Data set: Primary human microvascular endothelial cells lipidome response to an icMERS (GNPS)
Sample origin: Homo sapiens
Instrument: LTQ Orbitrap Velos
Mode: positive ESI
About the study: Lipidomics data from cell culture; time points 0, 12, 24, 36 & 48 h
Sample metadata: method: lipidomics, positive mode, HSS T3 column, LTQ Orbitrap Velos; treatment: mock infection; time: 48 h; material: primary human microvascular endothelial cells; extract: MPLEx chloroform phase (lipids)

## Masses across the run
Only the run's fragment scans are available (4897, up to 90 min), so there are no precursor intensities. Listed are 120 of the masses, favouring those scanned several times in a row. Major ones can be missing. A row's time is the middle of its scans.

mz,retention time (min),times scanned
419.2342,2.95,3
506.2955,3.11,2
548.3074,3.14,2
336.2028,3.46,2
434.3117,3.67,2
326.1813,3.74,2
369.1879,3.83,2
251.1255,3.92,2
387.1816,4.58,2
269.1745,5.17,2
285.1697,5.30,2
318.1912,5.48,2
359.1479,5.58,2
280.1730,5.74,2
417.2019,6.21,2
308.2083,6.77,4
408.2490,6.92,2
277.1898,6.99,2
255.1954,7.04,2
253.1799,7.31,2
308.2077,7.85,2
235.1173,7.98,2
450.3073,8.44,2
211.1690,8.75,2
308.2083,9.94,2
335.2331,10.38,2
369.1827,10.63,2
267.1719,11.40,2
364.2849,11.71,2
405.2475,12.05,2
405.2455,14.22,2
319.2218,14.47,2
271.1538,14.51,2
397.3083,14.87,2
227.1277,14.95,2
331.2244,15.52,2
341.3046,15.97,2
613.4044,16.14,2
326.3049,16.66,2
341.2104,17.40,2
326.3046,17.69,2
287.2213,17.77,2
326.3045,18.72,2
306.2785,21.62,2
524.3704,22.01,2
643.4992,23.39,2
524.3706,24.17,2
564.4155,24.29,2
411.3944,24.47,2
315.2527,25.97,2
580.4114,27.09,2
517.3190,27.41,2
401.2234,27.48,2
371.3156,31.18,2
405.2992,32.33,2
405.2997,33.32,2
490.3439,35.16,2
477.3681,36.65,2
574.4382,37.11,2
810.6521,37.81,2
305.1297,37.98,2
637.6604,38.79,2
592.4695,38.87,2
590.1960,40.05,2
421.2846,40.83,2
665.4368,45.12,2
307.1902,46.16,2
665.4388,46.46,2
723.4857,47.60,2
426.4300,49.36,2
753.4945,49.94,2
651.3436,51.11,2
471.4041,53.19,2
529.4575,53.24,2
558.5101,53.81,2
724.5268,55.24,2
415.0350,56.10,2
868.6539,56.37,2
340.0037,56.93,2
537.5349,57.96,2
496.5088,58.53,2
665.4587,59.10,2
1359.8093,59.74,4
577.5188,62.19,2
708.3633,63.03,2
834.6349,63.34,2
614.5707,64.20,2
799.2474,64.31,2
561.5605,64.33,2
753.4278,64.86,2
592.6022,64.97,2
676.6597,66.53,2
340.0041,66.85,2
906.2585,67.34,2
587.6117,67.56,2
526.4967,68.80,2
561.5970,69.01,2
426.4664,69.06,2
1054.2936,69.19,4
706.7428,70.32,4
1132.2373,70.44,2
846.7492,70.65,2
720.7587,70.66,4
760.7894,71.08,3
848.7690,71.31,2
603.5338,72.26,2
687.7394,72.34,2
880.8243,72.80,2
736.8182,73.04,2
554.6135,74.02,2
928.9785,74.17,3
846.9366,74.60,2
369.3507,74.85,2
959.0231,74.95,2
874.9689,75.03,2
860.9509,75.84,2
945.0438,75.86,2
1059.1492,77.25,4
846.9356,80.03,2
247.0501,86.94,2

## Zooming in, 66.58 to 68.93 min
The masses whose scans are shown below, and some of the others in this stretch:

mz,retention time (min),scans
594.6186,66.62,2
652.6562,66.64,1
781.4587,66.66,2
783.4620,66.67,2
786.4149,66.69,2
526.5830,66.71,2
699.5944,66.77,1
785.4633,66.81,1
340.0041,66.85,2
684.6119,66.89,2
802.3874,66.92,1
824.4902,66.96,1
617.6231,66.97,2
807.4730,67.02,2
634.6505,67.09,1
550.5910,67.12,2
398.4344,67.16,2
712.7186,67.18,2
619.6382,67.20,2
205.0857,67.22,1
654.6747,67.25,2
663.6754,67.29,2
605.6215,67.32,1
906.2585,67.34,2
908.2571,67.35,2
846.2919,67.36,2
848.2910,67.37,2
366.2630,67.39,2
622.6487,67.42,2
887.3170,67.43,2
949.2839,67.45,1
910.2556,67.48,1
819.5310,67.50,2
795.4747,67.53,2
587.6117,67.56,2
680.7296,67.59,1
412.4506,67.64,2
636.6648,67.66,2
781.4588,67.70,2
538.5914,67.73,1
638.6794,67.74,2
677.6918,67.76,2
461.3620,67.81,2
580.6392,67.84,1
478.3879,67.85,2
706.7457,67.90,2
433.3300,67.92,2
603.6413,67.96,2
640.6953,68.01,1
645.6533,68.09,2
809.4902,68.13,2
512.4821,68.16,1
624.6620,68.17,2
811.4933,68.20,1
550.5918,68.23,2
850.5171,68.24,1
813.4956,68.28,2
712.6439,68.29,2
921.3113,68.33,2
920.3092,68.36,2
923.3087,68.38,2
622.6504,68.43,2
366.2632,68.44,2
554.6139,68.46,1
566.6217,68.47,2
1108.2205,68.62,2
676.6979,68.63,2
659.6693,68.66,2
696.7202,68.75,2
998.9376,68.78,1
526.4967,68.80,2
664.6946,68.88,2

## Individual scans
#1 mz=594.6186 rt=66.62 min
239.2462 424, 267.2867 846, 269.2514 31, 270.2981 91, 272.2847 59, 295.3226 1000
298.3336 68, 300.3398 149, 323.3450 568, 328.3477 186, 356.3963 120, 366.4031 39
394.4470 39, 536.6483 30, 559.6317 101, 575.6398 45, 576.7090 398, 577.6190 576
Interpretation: Ion formula probably C39H80NO2+.

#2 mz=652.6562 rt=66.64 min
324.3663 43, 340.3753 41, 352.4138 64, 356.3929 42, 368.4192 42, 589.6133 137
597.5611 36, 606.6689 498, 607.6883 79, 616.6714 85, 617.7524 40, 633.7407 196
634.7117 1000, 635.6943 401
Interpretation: Likely inorganic or metal-containing ion. Estimated probability 0.65.

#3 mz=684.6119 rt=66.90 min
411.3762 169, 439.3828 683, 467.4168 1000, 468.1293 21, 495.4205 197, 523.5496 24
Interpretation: Composition C41H82NO6+; not identified further. This scan alone may not settle the call.

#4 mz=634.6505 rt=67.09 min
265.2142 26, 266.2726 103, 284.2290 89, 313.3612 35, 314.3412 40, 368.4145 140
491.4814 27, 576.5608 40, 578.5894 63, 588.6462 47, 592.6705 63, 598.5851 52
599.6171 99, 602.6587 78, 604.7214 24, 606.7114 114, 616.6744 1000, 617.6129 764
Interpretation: Ion formula probably C42H84NO2+.

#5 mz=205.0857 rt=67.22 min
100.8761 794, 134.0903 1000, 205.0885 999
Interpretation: Ion formula probably C12H13O3+. This scan alone may not settle the call.

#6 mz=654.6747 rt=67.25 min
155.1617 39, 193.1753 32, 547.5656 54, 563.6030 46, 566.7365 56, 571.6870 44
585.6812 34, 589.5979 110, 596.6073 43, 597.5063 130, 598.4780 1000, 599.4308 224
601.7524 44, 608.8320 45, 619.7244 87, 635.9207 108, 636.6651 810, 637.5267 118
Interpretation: Ion formula probably C42H88NO3+.

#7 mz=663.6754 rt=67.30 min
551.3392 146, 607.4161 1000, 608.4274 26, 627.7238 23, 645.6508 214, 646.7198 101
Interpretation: Ion formula probably C43H87N2O2+. This ion alone may not settle the call. Some main peaks are unassigned, so the spectrum may be mixed.

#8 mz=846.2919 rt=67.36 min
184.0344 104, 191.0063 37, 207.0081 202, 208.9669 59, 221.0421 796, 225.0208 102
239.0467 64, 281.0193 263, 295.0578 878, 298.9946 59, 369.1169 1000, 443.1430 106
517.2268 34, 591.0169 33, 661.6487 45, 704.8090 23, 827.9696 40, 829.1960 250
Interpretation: Likely siloxane background ion. This scan alone may not settle the call. Estimated probability 0.93.

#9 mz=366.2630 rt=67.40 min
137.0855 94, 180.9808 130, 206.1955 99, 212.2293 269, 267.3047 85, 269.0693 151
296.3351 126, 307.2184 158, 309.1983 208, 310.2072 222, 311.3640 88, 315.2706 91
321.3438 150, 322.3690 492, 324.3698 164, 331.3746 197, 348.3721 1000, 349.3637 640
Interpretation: Ion formula probably C21H36NO4+. This scan alone may not settle the call. Some main peaks are unassigned, so the spectrum may be mixed.

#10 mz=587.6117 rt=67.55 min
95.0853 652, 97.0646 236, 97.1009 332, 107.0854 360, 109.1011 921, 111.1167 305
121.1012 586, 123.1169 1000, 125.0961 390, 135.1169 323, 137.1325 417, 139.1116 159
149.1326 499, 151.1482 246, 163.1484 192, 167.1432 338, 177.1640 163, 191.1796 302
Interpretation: Candidate ion formulas, none certain: C41H79O+ 0.71. Under C41H79O+: fragments: 191.1796 C14H23+, 177.1640 C13H21+, 167.1432 C11H19O+, 163.1484 C12H19+, 151.1482 C11H19+, 149.1326 C11H17+, 139.1116 C9H15O+, 137.1325 C10H17+, 135.1169 C10H15+, 125.0961 C8H13O+, 123.1169 C9H15+, 121.1012 C9H13+, 111.1167 C8H15+, 109.1011 C8H13+, 107.0854 C8H11+, 97.1009 C7H13+, 97.0646 C6H9O+, 95.0853 C7H11+. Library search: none.

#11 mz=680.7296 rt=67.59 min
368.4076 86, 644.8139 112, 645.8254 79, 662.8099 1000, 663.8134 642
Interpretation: Likely inorganic or metal-containing ion. This scan alone may not settle the call. Estimated probability 0.71.

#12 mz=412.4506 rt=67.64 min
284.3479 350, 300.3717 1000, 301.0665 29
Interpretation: Ion formula probably C27H58NO+. Some main peaks are unassigned, so the spectrum may be mixed.

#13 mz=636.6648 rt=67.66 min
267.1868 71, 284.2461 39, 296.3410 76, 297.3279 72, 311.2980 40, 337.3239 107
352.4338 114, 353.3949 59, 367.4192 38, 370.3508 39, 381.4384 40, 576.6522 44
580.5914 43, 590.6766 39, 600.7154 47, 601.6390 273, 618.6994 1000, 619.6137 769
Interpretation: Ion formula probably C42H86NO2+.

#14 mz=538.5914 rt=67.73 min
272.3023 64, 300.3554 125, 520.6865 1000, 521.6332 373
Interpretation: Ion formula probably C36H76NO+.

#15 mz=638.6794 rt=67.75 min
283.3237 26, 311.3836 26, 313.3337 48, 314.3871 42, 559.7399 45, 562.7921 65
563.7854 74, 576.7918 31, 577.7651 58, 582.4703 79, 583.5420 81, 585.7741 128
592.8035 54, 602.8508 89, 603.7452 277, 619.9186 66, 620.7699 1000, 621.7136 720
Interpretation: Composition C42H88NO2+; not identified further. This scan alone may not settle the call. Some main peaks are unassigned, so the spectrum may be mixed.

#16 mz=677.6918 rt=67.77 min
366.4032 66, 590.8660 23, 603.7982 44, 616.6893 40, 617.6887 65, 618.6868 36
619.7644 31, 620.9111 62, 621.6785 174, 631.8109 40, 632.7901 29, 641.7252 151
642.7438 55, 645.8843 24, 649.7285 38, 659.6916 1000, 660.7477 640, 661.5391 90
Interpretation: Likely inorganic or metal-containing ion. Estimated probability 0.65.

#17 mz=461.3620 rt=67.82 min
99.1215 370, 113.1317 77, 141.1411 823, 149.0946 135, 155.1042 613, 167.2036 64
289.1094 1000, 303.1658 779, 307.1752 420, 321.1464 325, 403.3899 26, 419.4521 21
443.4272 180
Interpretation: Composition C29H49O4+; not identified further. This scan alone may not settle the call. Some main peaks are unassigned, so the spectrum may be mixed.

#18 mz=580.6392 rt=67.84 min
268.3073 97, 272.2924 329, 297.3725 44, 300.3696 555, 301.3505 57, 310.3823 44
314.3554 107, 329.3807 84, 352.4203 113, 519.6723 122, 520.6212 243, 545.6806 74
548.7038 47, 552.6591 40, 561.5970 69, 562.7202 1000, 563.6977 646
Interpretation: Ion formula probably C39H82NO+. This scan alone may not settle the call.

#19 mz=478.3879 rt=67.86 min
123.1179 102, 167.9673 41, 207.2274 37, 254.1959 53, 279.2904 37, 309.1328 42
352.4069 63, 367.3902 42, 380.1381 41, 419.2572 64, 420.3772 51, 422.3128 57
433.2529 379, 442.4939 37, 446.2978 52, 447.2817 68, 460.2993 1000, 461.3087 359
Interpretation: Ion formula probably C29H52NO4+. This scan alone may not settle the call.

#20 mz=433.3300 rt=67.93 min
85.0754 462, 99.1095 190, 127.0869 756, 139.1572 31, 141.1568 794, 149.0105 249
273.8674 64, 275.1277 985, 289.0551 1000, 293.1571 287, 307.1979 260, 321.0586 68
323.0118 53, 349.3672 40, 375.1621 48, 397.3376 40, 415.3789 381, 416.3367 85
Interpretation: By mass alone: 127.0869 C6H11N2O+, 85.0754 C4H9N2+. No formula scored well. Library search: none.

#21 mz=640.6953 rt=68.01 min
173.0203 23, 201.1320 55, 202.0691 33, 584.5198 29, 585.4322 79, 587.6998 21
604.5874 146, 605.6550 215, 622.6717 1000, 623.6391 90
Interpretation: Likely inorganic or metal-containing ion. This scan alone may not settle the call. Estimated probability 0.75.

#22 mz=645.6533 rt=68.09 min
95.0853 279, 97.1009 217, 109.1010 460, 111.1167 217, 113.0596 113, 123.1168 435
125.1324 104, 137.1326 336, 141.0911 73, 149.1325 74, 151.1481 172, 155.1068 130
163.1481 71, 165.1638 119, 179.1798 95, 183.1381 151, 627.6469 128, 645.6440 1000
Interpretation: Candidate ion formulas, none certain: C44H85O2+ 0.86. Under C44H85O2+: assigned product ions: 627.6469 C44H83O+, 183.1381 C11H19O2+, 179.1798 C13H23+, 165.1638 C12H21+, 163.1481 C12H19+, 155.1068 C9H15O2+, 151.1481 C11H19+, 149.1325 C11H17+, 141.0911 C8H13O2+, 137.1326 C10H17+, 125.1324 C9H17+, 123.1168 C9H15+, 113.0596 C6H9O2+, 111.1167 C8H15+, 109.1010 C8H13+, 97.1009 C7H13+, 95.0853 C7H11+. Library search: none.

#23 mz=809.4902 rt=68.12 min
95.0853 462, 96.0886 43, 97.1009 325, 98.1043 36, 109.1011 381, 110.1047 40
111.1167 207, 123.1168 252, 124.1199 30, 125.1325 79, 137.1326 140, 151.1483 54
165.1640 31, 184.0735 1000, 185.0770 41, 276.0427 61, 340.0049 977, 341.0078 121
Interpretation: By mass alone: 151.1483 C11H19+, 137.1326 C10H17+, 125.1325 C9H17+, 123.1168 C9H15+, 111.1167 C8H15+, 109.1011 C8H13+, 97.1009 C7H13+, 95.0853 C7H11+. No formula scored well. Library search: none.

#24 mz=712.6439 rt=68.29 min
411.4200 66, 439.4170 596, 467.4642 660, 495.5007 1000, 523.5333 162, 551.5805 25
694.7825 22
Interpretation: Composition C43H86NO6+; not identified further. Estimated probability 0.93. Class: Glycerolipids. This scan alone may not settle the call.
Fragment ions:
- 411.4200 C27H55O2+
- 439.4170 C28H55O3+

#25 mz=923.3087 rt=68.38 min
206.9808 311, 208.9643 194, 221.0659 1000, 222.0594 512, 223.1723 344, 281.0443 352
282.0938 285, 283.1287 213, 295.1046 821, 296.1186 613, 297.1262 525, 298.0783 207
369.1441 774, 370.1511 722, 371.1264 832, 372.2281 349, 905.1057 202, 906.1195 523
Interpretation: Likely siloxane background ion. This scan alone may not settle the call. Estimated probability 0.93.

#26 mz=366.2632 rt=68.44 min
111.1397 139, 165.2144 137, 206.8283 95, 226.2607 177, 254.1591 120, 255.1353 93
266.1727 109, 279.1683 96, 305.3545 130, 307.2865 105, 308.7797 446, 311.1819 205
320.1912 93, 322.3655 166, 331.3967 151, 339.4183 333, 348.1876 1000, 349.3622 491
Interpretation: Ion formula probably C21H36NO4+. This scan alone may not settle the call. Some main peaks are unassigned, so the spectrum may be mixed.

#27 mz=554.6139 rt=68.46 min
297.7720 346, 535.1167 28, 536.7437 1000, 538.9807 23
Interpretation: Likely inorganic or metal-containing ion. Estimated probability 0.65.

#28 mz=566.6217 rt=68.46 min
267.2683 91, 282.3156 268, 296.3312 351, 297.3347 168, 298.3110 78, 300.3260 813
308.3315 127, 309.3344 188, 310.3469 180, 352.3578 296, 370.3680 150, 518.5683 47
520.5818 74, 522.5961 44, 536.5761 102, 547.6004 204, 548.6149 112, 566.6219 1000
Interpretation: Ion formula probably C38H80NO+. Estimated probability 0.74.
Ranked candidates for C38H79NO [M+H]+:
- 0.10 CCCCCCCCCCCCCCCCCCC[NH+]([O-])CCCCCCCCCCCCCCCCCCC (in silico)
- 0.90 other
Fragment ions:
- 267.2683 C18H35O+
- 282.3156 C19H40N+
- 296.3312 C20H42N+
- 298.3110 C19H40NO+
- 300.3260 C19H42NO+
- 308.3315 C21H42N+
- 310.3469 C21H44N+
- 518.5683 C36H72N+
- 520.5818 C36H74N+ (loss of C2H6O)
- 522.5961 C36H76N+ (loss of C2H4O)
- 536.5761 C36H74NO+ (loss of C2H6)
- 548.6149 C38H78N+ (loss of H2O)
- 566.6219 precursor

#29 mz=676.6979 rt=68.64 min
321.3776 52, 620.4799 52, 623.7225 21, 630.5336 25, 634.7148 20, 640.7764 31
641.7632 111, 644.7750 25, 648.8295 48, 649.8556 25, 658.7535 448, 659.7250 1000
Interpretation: Ion formula probably C45H90NO2+. This scan alone may not settle the call. Some main peaks are unassigned, so the spectrum may be mixed.

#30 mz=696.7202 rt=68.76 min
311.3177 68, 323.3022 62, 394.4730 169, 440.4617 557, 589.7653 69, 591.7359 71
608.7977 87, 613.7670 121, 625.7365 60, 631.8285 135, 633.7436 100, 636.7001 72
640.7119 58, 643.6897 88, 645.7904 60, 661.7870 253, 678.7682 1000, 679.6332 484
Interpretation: Likely inorganic or metal-containing ion. Estimated probability 0.65.

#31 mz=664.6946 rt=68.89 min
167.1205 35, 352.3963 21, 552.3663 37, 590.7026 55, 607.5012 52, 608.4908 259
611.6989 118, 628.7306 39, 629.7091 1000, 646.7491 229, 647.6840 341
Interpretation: Composition C44H90NO2+; not identified further. This scan alone may not settle the call. Some main peaks are unassigned, so the spectrum may be mixed.

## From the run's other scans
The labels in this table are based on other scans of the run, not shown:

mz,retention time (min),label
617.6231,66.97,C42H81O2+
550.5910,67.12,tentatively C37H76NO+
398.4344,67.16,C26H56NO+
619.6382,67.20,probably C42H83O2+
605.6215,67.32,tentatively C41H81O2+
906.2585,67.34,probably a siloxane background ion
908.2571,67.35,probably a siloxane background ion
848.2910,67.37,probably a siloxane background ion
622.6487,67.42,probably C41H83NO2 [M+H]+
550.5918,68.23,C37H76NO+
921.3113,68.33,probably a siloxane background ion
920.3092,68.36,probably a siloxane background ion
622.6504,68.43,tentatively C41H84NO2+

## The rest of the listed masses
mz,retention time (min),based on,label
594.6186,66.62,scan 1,tentatively C39H80NO2+
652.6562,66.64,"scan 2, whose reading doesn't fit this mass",unlabelled
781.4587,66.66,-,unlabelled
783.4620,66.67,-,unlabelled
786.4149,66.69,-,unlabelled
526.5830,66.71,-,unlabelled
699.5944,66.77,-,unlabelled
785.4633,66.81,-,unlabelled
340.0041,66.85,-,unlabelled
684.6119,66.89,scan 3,probably C41H82NO6+
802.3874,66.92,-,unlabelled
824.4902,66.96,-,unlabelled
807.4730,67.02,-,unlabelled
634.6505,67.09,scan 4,tentatively C42H84NO2+
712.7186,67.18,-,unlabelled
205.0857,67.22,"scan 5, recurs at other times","tentatively C12H13O3+ (perhaps background, or a peak's tail)"
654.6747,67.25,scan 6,tentatively C42H88NO3+
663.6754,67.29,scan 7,tentatively C43H87N2O2+ (the spectrum may be mixed)
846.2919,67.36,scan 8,probably a siloxane background ion
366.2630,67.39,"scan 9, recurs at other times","tentatively C21H36NO4+ (the spectrum may be mixed) (perhaps background, or a peak's tail)"
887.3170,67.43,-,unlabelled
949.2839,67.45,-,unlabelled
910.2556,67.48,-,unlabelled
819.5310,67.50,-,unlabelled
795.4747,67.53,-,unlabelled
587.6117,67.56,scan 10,unlabelled
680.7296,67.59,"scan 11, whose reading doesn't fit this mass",unlabelled
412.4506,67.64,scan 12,tentatively C27H58NO+ (the spectrum may be mixed)
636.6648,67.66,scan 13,tentatively C42H86NO2+
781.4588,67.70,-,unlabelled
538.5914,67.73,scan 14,tentatively C36H76NO+
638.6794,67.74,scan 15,probably C42H88NO2+ (the spectrum may be mixed)
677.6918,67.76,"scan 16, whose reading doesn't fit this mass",unlabelled
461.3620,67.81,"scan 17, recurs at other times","probably C29H49O4+ (the spectrum may be mixed) (perhaps background, or a peak's tail)"
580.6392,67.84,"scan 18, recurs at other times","tentatively C39H82NO+ (perhaps background, or a peak's tail)"
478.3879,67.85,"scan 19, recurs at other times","tentatively C29H52NO4+ (perhaps background, or a peak's tail)"
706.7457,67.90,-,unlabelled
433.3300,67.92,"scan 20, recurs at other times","unlabelled (perhaps background, or a peak's tail)"
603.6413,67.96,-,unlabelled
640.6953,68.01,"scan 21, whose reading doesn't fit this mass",unlabelled
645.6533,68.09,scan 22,unlabelled
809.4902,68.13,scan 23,unlabelled
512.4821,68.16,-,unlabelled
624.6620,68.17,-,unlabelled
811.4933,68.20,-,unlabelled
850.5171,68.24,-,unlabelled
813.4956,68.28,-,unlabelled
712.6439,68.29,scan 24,probably C43H86NO6+
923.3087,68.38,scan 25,probably a siloxane background ion
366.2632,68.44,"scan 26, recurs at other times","tentatively C21H36NO4+ (the spectrum may be mixed) (perhaps background, or a peak's tail)"
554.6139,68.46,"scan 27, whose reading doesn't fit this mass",unlabelled
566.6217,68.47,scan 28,tentatively C38H80NO+
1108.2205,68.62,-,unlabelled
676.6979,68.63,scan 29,tentatively C45H90NO2+ (the spectrum may be mixed)
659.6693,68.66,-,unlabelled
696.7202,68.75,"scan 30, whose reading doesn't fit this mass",unlabelled
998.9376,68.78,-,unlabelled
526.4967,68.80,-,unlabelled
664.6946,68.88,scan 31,probably C44H90NO2+ (the spectrum may be mixed)